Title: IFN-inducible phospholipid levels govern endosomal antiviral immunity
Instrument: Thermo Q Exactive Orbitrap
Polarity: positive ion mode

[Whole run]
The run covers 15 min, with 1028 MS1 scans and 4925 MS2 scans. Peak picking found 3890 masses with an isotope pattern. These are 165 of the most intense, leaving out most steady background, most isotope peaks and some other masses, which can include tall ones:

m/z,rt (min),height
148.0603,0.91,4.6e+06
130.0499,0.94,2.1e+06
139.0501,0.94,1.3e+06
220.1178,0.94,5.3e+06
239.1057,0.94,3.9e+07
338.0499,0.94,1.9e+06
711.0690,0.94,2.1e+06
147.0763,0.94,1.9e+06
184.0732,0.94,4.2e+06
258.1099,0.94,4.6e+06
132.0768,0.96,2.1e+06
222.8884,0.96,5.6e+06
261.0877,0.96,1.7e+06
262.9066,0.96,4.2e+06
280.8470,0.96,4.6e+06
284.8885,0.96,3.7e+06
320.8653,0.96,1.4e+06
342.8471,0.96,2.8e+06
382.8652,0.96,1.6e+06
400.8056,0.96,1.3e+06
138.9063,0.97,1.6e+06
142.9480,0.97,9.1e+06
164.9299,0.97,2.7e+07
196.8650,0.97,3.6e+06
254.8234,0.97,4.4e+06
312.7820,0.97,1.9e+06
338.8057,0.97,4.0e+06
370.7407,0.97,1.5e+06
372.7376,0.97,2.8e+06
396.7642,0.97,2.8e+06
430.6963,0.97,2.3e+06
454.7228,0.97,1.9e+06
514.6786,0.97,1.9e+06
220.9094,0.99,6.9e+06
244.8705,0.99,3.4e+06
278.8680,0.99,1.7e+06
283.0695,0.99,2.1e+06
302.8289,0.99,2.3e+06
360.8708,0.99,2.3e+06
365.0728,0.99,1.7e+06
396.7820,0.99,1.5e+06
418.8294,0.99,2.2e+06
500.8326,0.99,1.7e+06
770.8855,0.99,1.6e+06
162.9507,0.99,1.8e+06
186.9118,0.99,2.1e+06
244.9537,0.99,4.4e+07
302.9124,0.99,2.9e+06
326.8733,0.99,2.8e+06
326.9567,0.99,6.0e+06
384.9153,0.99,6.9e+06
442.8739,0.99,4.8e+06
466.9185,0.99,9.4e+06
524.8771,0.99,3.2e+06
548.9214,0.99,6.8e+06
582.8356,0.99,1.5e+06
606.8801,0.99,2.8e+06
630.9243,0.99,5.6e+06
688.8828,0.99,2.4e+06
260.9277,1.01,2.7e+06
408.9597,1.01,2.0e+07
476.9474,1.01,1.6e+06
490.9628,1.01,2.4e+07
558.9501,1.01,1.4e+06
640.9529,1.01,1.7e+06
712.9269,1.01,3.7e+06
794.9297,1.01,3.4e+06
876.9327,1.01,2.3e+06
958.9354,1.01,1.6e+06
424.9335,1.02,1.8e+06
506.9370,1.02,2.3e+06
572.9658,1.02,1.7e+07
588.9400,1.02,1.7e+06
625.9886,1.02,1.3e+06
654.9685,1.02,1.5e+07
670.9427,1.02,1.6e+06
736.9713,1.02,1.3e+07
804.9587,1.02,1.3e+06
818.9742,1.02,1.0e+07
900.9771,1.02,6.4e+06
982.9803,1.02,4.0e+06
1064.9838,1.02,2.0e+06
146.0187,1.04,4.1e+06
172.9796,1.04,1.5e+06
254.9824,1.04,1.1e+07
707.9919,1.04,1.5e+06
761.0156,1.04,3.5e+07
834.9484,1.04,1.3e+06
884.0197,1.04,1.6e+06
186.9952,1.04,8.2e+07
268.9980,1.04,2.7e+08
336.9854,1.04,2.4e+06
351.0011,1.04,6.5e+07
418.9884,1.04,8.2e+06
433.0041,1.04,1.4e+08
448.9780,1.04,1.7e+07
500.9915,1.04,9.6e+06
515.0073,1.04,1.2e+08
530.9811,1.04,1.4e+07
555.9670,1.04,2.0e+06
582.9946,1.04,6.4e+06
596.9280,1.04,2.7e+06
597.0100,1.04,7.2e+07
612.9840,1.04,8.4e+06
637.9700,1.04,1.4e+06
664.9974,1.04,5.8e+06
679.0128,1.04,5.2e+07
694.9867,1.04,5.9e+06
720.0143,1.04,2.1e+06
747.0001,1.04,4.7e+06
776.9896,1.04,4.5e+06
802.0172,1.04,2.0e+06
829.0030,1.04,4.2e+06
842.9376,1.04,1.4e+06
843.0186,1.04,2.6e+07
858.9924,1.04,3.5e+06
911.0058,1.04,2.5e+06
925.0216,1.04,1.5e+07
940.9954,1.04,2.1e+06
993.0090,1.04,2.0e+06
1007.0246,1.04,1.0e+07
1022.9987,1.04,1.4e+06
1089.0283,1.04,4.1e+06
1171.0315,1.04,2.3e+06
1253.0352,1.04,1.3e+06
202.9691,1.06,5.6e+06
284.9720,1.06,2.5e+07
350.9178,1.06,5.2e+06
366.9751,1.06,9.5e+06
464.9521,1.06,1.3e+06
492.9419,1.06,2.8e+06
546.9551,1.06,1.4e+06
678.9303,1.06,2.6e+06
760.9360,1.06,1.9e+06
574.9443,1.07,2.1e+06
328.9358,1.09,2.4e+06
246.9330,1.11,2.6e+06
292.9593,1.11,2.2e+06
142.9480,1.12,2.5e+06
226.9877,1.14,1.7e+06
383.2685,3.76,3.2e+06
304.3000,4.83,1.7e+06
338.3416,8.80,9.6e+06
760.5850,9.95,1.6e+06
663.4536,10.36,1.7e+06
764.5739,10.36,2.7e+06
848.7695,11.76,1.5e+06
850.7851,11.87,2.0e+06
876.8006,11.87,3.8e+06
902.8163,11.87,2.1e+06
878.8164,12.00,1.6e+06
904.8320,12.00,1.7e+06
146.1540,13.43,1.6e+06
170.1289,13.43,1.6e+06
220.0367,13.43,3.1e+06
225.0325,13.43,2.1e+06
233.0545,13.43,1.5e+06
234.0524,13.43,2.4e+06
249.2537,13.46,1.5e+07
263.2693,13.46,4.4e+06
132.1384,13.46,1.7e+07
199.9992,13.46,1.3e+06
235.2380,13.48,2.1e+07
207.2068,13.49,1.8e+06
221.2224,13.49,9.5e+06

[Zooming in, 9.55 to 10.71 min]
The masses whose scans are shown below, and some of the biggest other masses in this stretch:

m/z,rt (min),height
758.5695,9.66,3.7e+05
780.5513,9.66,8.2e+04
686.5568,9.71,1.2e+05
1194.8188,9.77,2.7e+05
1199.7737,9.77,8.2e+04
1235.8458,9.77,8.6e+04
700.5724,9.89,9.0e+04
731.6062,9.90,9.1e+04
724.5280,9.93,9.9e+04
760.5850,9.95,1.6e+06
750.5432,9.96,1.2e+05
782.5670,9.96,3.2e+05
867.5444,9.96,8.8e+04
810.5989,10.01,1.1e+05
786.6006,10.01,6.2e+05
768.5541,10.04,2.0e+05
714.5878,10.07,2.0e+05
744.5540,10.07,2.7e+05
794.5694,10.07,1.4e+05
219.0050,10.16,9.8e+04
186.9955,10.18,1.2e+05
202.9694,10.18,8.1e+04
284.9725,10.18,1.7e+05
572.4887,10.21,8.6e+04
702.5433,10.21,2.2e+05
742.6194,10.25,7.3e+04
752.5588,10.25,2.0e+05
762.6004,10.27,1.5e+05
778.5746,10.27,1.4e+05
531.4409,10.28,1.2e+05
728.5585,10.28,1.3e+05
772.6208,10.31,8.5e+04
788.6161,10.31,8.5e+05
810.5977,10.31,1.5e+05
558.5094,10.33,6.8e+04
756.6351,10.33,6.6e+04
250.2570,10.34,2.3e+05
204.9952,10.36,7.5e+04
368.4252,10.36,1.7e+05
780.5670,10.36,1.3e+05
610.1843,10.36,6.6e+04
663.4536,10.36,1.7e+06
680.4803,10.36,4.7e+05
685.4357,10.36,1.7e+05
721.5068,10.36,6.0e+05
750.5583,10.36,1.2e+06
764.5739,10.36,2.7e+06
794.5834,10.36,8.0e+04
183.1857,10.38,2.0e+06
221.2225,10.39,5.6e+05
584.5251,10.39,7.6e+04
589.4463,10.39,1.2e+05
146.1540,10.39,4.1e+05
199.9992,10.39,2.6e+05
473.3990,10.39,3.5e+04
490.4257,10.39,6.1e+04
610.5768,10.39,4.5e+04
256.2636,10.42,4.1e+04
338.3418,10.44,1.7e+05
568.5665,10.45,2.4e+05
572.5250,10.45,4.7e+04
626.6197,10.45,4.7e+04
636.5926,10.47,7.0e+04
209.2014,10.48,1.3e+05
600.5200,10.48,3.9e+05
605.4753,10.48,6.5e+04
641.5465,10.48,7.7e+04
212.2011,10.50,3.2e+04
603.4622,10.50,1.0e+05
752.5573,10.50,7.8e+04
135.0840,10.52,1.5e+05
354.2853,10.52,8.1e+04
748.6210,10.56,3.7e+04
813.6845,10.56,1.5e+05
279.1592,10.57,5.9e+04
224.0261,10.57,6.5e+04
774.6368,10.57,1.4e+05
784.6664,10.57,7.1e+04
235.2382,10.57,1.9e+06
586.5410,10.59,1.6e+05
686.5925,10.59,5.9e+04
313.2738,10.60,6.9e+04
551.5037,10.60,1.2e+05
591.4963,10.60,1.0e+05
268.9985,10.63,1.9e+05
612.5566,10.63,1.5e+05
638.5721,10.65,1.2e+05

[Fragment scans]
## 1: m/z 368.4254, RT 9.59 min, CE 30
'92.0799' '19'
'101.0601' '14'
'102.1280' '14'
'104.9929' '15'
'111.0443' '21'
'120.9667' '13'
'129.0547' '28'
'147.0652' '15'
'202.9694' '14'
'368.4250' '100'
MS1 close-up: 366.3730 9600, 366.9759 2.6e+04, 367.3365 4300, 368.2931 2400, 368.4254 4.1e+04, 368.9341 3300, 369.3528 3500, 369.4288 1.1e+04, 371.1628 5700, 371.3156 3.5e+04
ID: Tentative composition C25H54N+. This scan alone may not settle the call. Some main peaks are unassigned, so the spectrum may be mixed.

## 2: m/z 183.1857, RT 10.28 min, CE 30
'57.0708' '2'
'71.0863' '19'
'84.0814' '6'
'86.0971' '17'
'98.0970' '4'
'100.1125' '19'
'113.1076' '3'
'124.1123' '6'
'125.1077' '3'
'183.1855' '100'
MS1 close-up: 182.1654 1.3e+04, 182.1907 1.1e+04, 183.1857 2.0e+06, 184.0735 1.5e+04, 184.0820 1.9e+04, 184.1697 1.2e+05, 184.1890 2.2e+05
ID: The ion is C11H23N2+.
Peak assignments:
57.0708 C4H9+
71.0863 C5H11+
84.0814 C5H10N+
86.0971 C5H12N+
98.0970 C6H12N+
100.1125 C6H14N+
113.1076 C6H13N2+
124.1123 C8H14N+
125.1077 C7H13N2+
183.1855 C11H23N2+ (precursor)

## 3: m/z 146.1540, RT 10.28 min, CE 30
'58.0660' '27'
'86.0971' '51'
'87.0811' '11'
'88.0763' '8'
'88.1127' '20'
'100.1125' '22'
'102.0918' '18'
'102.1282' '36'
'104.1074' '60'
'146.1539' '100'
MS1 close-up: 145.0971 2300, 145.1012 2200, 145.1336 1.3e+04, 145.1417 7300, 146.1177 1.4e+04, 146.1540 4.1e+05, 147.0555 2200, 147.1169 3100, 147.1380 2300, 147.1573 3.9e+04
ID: The ion is C8H20NO+.
Peak assignments:
58.0660 C3H8N+
86.0971 C5H12N+
87.0811 C5H11O+
88.0763 C4H10NO+
88.1127 C5H14N+
100.1125 C6H14N+
102.0918 C5H12NO+
102.1282 C6H16N+
104.1074 C5H14NO+
146.1539 C8H20NO+ (precursor)

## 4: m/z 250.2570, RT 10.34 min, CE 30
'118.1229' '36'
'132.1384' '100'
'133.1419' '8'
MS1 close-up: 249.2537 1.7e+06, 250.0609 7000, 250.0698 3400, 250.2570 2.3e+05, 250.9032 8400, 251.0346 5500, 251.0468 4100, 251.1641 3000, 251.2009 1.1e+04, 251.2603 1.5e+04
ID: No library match. No confident formula.

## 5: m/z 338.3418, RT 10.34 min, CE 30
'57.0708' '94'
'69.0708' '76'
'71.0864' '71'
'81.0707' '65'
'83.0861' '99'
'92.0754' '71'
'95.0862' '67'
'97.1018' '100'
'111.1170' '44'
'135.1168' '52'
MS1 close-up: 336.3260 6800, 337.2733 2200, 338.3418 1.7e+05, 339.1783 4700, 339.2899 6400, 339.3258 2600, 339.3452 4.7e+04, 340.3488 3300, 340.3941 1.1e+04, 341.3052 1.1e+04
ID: The ion is C22H44NO+.
Peak assignments:
57.0708 C4H9+
69.0708 C5H9+
71.0864 C5H11+
81.0707 C6H9+
83.0861 C6H11+
95.0862 C7H11+
97.1018 C7H13+
111.1170 C8H15+
135.1168 C10H15+

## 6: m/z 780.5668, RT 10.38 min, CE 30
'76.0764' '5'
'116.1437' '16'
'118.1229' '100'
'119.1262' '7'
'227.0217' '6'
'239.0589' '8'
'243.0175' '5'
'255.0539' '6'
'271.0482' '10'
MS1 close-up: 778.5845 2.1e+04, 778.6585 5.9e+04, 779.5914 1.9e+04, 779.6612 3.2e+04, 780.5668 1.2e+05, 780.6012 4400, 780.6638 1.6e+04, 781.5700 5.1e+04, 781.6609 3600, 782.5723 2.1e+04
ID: The ion is C43H84KNO6P+. Another ion of the same compound would help confirm this.
Peak assignments:
76.0764 C3H10NO+
116.1437 C7H18N+
118.1229 C6H16NO+

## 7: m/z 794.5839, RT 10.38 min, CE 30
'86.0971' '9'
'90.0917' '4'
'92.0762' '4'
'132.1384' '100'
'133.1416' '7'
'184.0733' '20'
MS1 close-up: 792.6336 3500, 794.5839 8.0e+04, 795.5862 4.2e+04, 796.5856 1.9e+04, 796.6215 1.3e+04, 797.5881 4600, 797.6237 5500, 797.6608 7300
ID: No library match. No confident formula. Low-mass fragments fit 132.1384 C7H18NO+, 86.0971 C5H12N+.

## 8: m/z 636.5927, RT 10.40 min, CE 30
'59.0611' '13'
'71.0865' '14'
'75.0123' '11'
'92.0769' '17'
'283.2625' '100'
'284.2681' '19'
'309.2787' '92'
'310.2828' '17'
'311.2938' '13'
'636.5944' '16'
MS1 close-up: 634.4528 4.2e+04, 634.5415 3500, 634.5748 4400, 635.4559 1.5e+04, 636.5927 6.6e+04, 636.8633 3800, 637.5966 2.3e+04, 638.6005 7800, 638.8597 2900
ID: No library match. No confident formula. Low-mass fragments fit 59.0611 C2H7N2+.

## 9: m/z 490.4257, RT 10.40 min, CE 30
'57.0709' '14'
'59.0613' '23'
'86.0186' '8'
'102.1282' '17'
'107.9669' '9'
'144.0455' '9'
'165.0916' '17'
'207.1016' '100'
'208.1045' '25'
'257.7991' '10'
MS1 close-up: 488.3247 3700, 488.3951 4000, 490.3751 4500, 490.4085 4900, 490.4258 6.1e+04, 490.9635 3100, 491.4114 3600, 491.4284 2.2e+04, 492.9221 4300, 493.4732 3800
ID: alpha-TOCHOPHERYL ACETATE, CC(=O)Oc1c(C)c(C)c2c(c1C)CCC(C)(CCCC(C)CCCC(C)CCCC(C)C)O2 or a close isomer (C31H52O3, [M+NH4]+).
Peak assignments:
57.0709 C4H9+
165.0916 C10H13O2+
207.1016 C12H15O3+
Candidates for C31H52O3 [M+NH4]+, with the chance of each:
alpha-TOCHOPHERYL ACETATE, CC(=O)Oc1c(C)c(C)c2c(c1C)CCC(C)(CCCC(C)CCCC(C)CCCC(C)C)O2 26%
CC(=O)Oc1c(C)c(C)c2c(c1C)CCC(C)(CCCCC(C)CCCC(C)CCC(C)C)O2 11%
CCCCCCCCCCCCCCCCC1(C)CCc2c(C)c(OC(C)=O)c(C)c(C)c2O1 11%
CCC(CCCC(C)CCCC(C)C)CCC1(C)CCc2c(C)c(OC(C)=O)c(C)c(C)c2O1 7%
CCC(C)CCCC(C)CCCC(C)CCC1(C)CCc2c(C)c(OC(C)=O)c(C)c(C)c2O1 6%
not listed 39%

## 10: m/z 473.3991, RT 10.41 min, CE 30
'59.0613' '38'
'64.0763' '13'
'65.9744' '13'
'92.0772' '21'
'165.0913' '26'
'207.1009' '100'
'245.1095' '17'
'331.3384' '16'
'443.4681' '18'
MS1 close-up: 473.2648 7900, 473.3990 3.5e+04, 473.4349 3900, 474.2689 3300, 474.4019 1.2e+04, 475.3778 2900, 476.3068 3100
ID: The ion is C31H53O3+.

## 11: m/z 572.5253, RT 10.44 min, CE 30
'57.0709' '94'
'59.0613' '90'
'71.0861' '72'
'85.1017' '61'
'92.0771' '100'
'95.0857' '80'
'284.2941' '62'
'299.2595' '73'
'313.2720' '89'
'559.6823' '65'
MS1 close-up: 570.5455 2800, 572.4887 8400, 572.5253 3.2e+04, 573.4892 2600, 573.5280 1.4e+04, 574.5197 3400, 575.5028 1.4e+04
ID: Tentative composition C34H70NO5+.

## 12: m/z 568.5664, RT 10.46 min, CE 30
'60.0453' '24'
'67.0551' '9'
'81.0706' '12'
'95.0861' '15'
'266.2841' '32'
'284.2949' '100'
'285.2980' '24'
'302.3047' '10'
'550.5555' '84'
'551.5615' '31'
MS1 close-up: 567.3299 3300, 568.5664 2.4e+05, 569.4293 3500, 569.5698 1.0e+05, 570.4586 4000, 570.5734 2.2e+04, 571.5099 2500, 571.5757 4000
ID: Likely the lipid Cer 36:0;O2 (C36H73NO3, [M+H]+).

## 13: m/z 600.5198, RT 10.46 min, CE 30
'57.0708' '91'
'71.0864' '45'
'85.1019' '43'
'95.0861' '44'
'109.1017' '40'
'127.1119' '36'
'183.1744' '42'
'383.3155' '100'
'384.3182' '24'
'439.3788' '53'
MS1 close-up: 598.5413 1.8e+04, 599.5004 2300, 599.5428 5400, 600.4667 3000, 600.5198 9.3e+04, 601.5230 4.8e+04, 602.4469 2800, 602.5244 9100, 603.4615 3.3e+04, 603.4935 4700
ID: Lipid: TG 32:0 (C35H66O6, [M+NH4]+).
Peak assignments:
57.0708 C4H9+
71.0864 C5H11+
85.1019 C6H13+
95.0861 C7H11+
109.1017 C8H13+
127.1119 C8H15O+
183.1744 C12H23O+
439.3788 C27H51O4+

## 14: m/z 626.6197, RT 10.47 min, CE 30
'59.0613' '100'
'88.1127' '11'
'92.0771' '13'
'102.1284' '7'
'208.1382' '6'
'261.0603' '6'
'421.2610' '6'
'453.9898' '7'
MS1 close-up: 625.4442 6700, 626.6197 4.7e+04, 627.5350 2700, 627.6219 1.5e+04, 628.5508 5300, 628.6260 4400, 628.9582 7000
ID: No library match. No confident formula. Low-mass fragments fit 102.1284 C6H16N+, 88.1127 C5H14N+.

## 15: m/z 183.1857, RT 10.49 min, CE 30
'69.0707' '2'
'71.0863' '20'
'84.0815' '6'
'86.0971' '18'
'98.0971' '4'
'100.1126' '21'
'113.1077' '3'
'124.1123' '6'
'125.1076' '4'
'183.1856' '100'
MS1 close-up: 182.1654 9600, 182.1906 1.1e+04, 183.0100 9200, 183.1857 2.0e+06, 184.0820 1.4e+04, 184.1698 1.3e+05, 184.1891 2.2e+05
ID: The ion is C11H23N2+.
Peak assignments:
69.0707 C5H9+
71.0863 C5H11+
84.0815 C5H10N+
86.0971 C5H12N+
98.0971 C6H12N+
100.1126 C6H14N+
113.1077 C6H13N2+
124.1123 C8H14N+
125.1076 C7H13N2+
183.1856 C11H23N2+ (precursor)

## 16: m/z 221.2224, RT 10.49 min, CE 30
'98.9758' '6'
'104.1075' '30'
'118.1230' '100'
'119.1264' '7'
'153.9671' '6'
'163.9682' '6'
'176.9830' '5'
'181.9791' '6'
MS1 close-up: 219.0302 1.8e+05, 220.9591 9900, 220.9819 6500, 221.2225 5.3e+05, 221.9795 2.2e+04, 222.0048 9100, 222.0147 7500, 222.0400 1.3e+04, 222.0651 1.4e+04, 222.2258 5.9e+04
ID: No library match. No confident formula. Low-mass fragments fit 118.1230 C6H16NO+, 104.1075 C5H14NO+. Commonly read as 104.1075 (choline), though other structures fit.

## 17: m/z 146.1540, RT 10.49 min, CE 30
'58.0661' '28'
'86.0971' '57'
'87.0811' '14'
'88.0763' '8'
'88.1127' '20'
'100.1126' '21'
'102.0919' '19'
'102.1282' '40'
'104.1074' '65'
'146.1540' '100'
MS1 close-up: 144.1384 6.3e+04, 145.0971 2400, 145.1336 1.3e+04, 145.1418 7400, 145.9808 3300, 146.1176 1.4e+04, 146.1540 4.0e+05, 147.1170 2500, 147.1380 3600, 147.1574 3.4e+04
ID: The ion is C8H20NO+.
Peak assignments:
58.0661 C3H8N+
86.0971 C5H12N+
87.0811 C5H11O+
88.0763 C4H10NO+
88.1127 C5H14N+
100.1126 C6H14N+
102.0919 C5H12NO+
102.1282 C6H16N+
104.1074 C5H14NO+
146.1540 C8H20NO+ (precursor)

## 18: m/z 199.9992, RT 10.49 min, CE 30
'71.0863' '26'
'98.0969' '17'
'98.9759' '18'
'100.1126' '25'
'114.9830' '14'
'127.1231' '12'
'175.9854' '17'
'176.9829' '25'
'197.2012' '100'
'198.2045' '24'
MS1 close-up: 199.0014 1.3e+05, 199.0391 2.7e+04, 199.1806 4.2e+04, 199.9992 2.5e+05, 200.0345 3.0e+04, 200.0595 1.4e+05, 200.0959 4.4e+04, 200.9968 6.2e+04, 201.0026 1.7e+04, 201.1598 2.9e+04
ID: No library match. No confident formula. The spectrum may be mixed.

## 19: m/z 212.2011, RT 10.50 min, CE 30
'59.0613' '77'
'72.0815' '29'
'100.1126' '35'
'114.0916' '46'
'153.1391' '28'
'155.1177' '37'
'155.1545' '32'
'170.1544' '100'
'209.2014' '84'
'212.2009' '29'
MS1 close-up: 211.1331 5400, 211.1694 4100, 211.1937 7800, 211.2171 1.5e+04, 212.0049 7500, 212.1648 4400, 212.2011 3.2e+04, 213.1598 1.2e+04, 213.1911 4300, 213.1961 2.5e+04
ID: C13H26NO+; most likely C13H25NO as [M+H]+. No structure assigned. Some main peaks are unassigned, so the spectrum may be mixed.

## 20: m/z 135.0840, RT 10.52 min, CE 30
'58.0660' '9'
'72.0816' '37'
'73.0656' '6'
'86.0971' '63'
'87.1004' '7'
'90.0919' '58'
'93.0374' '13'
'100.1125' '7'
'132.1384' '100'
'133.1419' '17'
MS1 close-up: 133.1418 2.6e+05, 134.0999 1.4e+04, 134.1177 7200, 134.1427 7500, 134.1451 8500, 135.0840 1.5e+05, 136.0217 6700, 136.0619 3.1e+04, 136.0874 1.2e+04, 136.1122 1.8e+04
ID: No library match. No confident formula. Mass differences fit C3H6 to 93.0374. Low-mass fragments fit 73.0656 C4H9O+.

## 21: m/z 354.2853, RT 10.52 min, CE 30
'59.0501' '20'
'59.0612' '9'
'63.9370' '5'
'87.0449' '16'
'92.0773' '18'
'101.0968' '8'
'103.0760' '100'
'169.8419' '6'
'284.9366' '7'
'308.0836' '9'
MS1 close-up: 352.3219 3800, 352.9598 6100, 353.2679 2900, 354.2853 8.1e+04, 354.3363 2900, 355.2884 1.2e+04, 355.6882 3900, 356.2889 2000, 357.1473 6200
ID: C17H40NO6+; most likely C17H36O6 as [M+NH4]+. No structure assigned. Likely class: Organooxygen compounds. This scan alone may not settle the call.
Peak assignments:
59.0501 C3H7O+
87.0449 C4H7O2+
101.0968 C6H13O+
103.0760 C5H11O2+
Candidates for C17H36O6 [M+NH4]+, with the chance of each:
CCCCOCCOCCOCOCCOCCOCCCC 38%
not listed 62%

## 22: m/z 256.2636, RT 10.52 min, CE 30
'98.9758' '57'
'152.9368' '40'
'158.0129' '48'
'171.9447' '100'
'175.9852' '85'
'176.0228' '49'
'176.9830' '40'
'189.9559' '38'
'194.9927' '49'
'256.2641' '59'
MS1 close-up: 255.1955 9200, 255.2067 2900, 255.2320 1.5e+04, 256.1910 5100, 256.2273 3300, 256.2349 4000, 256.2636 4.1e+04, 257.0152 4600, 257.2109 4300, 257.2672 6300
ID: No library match. No confident formula.

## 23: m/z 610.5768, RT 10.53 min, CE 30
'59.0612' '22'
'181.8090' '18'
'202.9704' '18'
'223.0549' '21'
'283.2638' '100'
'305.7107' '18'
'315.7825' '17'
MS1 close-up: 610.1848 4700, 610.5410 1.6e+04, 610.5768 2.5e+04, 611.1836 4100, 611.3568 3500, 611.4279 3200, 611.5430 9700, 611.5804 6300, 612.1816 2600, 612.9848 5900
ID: Tentative composition C38H76NO4+. The spectrum may be mixed.

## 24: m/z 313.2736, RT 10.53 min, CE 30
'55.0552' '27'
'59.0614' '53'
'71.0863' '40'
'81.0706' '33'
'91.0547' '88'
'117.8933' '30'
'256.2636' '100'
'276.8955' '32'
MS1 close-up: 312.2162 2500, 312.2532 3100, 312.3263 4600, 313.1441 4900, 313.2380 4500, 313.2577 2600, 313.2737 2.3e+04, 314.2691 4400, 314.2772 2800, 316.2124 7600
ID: Tentative composition C19H37O3+. This scan alone may not settle the call.

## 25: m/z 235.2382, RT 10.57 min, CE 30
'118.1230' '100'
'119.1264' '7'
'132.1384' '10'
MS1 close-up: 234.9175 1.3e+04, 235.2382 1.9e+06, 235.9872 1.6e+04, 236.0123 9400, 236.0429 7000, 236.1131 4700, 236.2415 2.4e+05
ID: Tentative composition C12H31N2O2+. This spectrum alone may not be enough to confirm it.
Peak assignments:
118.1230 C6H16NO+
132.1384 C7H18NO+

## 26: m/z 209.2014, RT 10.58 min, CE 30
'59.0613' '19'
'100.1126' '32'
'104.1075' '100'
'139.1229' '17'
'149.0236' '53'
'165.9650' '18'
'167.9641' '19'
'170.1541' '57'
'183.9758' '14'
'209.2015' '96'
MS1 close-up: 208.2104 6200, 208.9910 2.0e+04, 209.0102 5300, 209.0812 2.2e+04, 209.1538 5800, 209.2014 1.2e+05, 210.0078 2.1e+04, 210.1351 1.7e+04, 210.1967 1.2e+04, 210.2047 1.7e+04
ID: Tentative composition C13H25N2+. This spectrum alone may not be enough to confirm it. Some main peaks are unassigned, so the spectrum may be mixed.

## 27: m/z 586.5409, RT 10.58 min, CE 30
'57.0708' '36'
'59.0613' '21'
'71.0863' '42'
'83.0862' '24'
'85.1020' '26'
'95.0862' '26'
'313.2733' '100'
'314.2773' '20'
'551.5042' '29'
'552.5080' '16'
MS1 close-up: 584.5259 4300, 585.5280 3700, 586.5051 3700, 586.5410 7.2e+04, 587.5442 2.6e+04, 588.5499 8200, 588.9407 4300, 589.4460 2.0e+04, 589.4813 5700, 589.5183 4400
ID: Tentative composition C35H72NO5+. This spectrum alone may not be enough to confirm it.
Peak assignments:
57.0708 C4H9+
71.0863 C5H11+
83.0862 C6H11+
85.1020 C6H13+
95.0862 C7H11+
551.5042 C35H67O4+

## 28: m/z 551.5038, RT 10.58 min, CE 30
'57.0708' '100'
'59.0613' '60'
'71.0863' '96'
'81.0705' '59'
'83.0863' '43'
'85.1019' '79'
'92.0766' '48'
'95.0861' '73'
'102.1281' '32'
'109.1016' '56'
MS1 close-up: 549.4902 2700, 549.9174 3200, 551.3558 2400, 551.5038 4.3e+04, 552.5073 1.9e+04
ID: Elutes with scan 27, whose fragments include this mass, so it may be a piece formed before the scan. Without that clue: The ion is C35H67O4+.
Peak assignments:
57.0708 C4H9+
71.0863 C5H11+
81.0705 C6H9+
83.0863 C6H11+
85.1019 C6H13+
95.0861 C7H11+
109.1016 C8H13+

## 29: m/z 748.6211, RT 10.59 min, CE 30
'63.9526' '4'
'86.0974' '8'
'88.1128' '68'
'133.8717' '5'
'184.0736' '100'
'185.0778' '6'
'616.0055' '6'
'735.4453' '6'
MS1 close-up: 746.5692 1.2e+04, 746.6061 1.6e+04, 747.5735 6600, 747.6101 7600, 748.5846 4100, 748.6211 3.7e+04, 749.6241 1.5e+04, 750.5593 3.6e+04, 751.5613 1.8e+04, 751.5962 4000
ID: Lipid: PC O-34:0 (C42H86NO7P, [M+H]+). Only the total of carbons and double bonds is known.
Peak assignments:
86.0974 C5H12N+
88.1128 C5H14N+
184.0736 C5H15NO4P+

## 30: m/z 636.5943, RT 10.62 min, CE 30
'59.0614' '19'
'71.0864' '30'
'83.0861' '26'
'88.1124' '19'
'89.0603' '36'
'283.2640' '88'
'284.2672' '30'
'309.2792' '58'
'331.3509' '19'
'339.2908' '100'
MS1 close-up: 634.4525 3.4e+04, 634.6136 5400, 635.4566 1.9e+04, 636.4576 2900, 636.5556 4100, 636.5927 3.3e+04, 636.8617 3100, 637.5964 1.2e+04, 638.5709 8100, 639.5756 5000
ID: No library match. No confident formula. Low-mass fragments fit 89.0603 C4H9O2+, 88.1124 C5H14N+, 83.0861 C6H11+. Commonly read as 89.0603 (polyethylene glycol unit), though other structures fit.

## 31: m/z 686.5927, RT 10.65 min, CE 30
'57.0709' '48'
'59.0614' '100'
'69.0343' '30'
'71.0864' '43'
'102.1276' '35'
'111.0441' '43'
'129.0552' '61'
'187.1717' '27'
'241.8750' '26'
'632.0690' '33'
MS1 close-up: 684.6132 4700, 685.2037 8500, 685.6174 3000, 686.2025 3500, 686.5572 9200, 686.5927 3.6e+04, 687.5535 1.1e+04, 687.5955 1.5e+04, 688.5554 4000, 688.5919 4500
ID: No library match. No confident formula. Low-mass fragments fit 129.0552 C6H9O3+, 111.0441 C6H7O2+, 69.0343 C4H5O+.

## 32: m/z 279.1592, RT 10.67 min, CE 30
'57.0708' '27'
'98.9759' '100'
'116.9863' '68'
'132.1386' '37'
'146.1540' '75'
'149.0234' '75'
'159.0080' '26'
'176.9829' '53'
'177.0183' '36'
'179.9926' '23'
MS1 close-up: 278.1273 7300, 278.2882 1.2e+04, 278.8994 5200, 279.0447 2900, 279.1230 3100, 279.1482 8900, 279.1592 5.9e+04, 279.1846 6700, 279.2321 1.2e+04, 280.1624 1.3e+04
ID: The ion is C16H23O4+. Some main peaks are unassigned, so the spectrum may be mixed.

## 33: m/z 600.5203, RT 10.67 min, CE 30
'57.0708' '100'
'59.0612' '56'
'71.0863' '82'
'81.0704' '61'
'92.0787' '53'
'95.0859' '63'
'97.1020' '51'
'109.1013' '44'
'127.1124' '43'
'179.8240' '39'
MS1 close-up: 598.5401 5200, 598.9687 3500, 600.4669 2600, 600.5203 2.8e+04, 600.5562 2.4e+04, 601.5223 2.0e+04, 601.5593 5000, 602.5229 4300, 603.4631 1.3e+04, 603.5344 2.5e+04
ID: C35H70NO6+; most likely C35H66O6 as [M+NH4]+. No structure assigned. This scan alone may not settle the call.
Peak assignments:
57.0708 C4H9+
71.0863 C5H11+
81.0704 C6H9+
95.0859 C7H11+
97.1020 C7H13+
109.1013 C8H13+
127.1124 C8H15O+

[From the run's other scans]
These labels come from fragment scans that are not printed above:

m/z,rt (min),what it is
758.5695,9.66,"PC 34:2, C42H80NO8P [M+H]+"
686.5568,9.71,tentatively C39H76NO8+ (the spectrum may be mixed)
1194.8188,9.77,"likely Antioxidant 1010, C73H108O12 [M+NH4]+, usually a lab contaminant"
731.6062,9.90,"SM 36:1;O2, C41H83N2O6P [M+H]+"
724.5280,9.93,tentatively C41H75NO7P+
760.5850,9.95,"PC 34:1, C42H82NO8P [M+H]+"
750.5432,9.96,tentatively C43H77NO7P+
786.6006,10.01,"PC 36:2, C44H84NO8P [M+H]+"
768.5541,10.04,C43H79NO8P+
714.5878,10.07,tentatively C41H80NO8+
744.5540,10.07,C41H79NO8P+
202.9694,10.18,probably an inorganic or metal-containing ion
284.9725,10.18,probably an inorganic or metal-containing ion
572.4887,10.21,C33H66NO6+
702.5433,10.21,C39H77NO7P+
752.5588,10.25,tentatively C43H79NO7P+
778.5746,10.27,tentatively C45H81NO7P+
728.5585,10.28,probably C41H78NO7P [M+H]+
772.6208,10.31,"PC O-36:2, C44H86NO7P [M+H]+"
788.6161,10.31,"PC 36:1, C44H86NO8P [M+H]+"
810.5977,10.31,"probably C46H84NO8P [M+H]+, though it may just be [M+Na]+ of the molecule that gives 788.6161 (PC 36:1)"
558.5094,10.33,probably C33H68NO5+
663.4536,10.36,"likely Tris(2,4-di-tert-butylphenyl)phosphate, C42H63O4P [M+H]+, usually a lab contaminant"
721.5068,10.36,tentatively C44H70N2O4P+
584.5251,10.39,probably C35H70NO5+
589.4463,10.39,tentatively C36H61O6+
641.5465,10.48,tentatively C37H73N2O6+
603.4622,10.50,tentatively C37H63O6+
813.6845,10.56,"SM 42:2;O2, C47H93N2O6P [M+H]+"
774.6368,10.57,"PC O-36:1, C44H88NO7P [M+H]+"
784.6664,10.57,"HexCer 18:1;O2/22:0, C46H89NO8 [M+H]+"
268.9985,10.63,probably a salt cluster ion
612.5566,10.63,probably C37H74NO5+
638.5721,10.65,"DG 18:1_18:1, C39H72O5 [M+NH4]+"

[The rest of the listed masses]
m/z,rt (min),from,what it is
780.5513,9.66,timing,probably [M+Na]+ of the molecule that gives 758.5695 (PC 34:2)
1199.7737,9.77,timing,"probably [M+Na]+ of the molecule that gives 1194.8188 (likely Antioxidant 1010), usually a lab contaminant"
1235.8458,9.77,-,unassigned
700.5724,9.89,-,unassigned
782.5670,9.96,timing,probably [M+Na]+ of the molecule that gives 760.5850 (PC 34:1)
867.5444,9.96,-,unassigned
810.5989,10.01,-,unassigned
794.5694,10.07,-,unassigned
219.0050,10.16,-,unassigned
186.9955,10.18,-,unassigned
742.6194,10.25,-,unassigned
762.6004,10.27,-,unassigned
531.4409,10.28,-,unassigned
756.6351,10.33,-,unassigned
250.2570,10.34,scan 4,unassigned
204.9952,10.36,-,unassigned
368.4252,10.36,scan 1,tentatively C25H54N+ (the spectrum may be mixed)
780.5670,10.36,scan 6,probably C43H84KNO6P+
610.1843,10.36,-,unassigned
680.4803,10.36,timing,"probably [M+NH4]+ of the molecule that gives 663.4536 (likely Tris(2,4-di-tert-butylphenyl)phosphate), usually a lab contaminant"
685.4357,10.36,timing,"probably [M+Na]+ of the molecule that gives 663.4536 (likely Tris(2,4-di-tert-butylphenyl)phosphate), usually a lab contaminant"
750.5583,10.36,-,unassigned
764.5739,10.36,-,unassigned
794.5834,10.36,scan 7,unassigned
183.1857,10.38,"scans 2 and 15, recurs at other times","C11H23N2+ (perhaps background, or a peak's tail)"
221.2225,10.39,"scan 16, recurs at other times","unassigned (perhaps background, or a peak's tail)"
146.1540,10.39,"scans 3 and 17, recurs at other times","C8H20NO+ (perhaps background, or a peak's tail)"
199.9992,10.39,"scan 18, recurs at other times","unassigned (perhaps background, or a peak's tail)"
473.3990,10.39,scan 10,probably C31H53O3+
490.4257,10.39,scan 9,"alpha-TOCHOPHERYL ACETATE or an isomer, C31H52O3 [M+NH4]+"
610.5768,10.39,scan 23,tentatively C38H76NO4+ (the spectrum may be mixed)
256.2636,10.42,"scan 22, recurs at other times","unassigned (perhaps background, or a peak's tail)"
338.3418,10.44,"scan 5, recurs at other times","C22H44NO+ (perhaps background, or a peak's tail)"
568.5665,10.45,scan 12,"likely Cer 36:0;O2, C36H73NO3 [M+H]+"
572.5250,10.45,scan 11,tentatively C34H70NO5+
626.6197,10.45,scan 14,unassigned
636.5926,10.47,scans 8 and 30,unassigned
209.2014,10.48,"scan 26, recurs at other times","tentatively C13H25N2+ (the spectrum may be mixed) (perhaps background, or a peak's tail)"
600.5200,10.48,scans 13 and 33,"TG 32:0, C35H66O6 [M+NH4]+"
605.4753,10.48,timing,probably [M+Na]+ of the molecule that gives 600.5200 (TG 32:0)
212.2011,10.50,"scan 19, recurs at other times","probably C13H25NO [M+H]+ (the spectrum may be mixed) (perhaps background, or a peak's tail)"
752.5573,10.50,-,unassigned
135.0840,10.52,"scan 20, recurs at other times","unassigned (perhaps background, or a peak's tail)"
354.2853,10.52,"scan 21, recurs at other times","probably C17H36O6 [M+NH4]+ (perhaps background, or a peak's tail)"
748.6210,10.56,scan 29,"PC O-34:0, C42H86NO7P [M+H]+"
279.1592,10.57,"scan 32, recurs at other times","probably C16H23O4+ (the spectrum may be mixed) (perhaps background, or a peak's tail)"
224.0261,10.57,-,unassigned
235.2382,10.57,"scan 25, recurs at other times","tentatively C12H31N2O2+ (perhaps background, or a peak's tail)"
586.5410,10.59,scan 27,tentatively C35H72NO5+
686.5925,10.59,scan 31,unassigned
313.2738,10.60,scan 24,tentatively C19H37O3+
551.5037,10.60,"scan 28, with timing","C35H67O4+, probably an in-source fragment of the molecule that gives 586.5410 (tentatively C35H72NO5+)"
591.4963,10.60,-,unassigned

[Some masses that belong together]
- At 9.66 min, 2 masses probably come from one molecule, PC 34:2 (C42H80NO8P): 758.5695 [M+H]+ and 780.5513 [M+Na]+.
- At 9.77 min, 2 masses probably come from one molecule, likely Antioxidant 1010 (C73H108O12), usually a lab contaminant: 1194.8188 [M+NH4]+ and 1199.7737 [M+Na]+.
- At 9.95 min, 2 masses probably come from one molecule, PC 34:1 (C42H82NO8P): 760.5850 [M+H]+ and 782.5670 [M+Na]+.
- At 10.36 min, 3 masses probably come from one molecule, likely Tris(2,4-di-tert-butylphenyl)phosphate (C42H63O4P), usually a lab contaminant: 663.4536 [M+H]+, 685.4357 [M+Na]+ and 680.4803 [M+NH4]+.
- At 10.48 min, 2 masses probably come from one molecule, TG 32:0 (C35H66O6): 600.5200 [M+NH4]+ and 605.4753 [M+Na]+.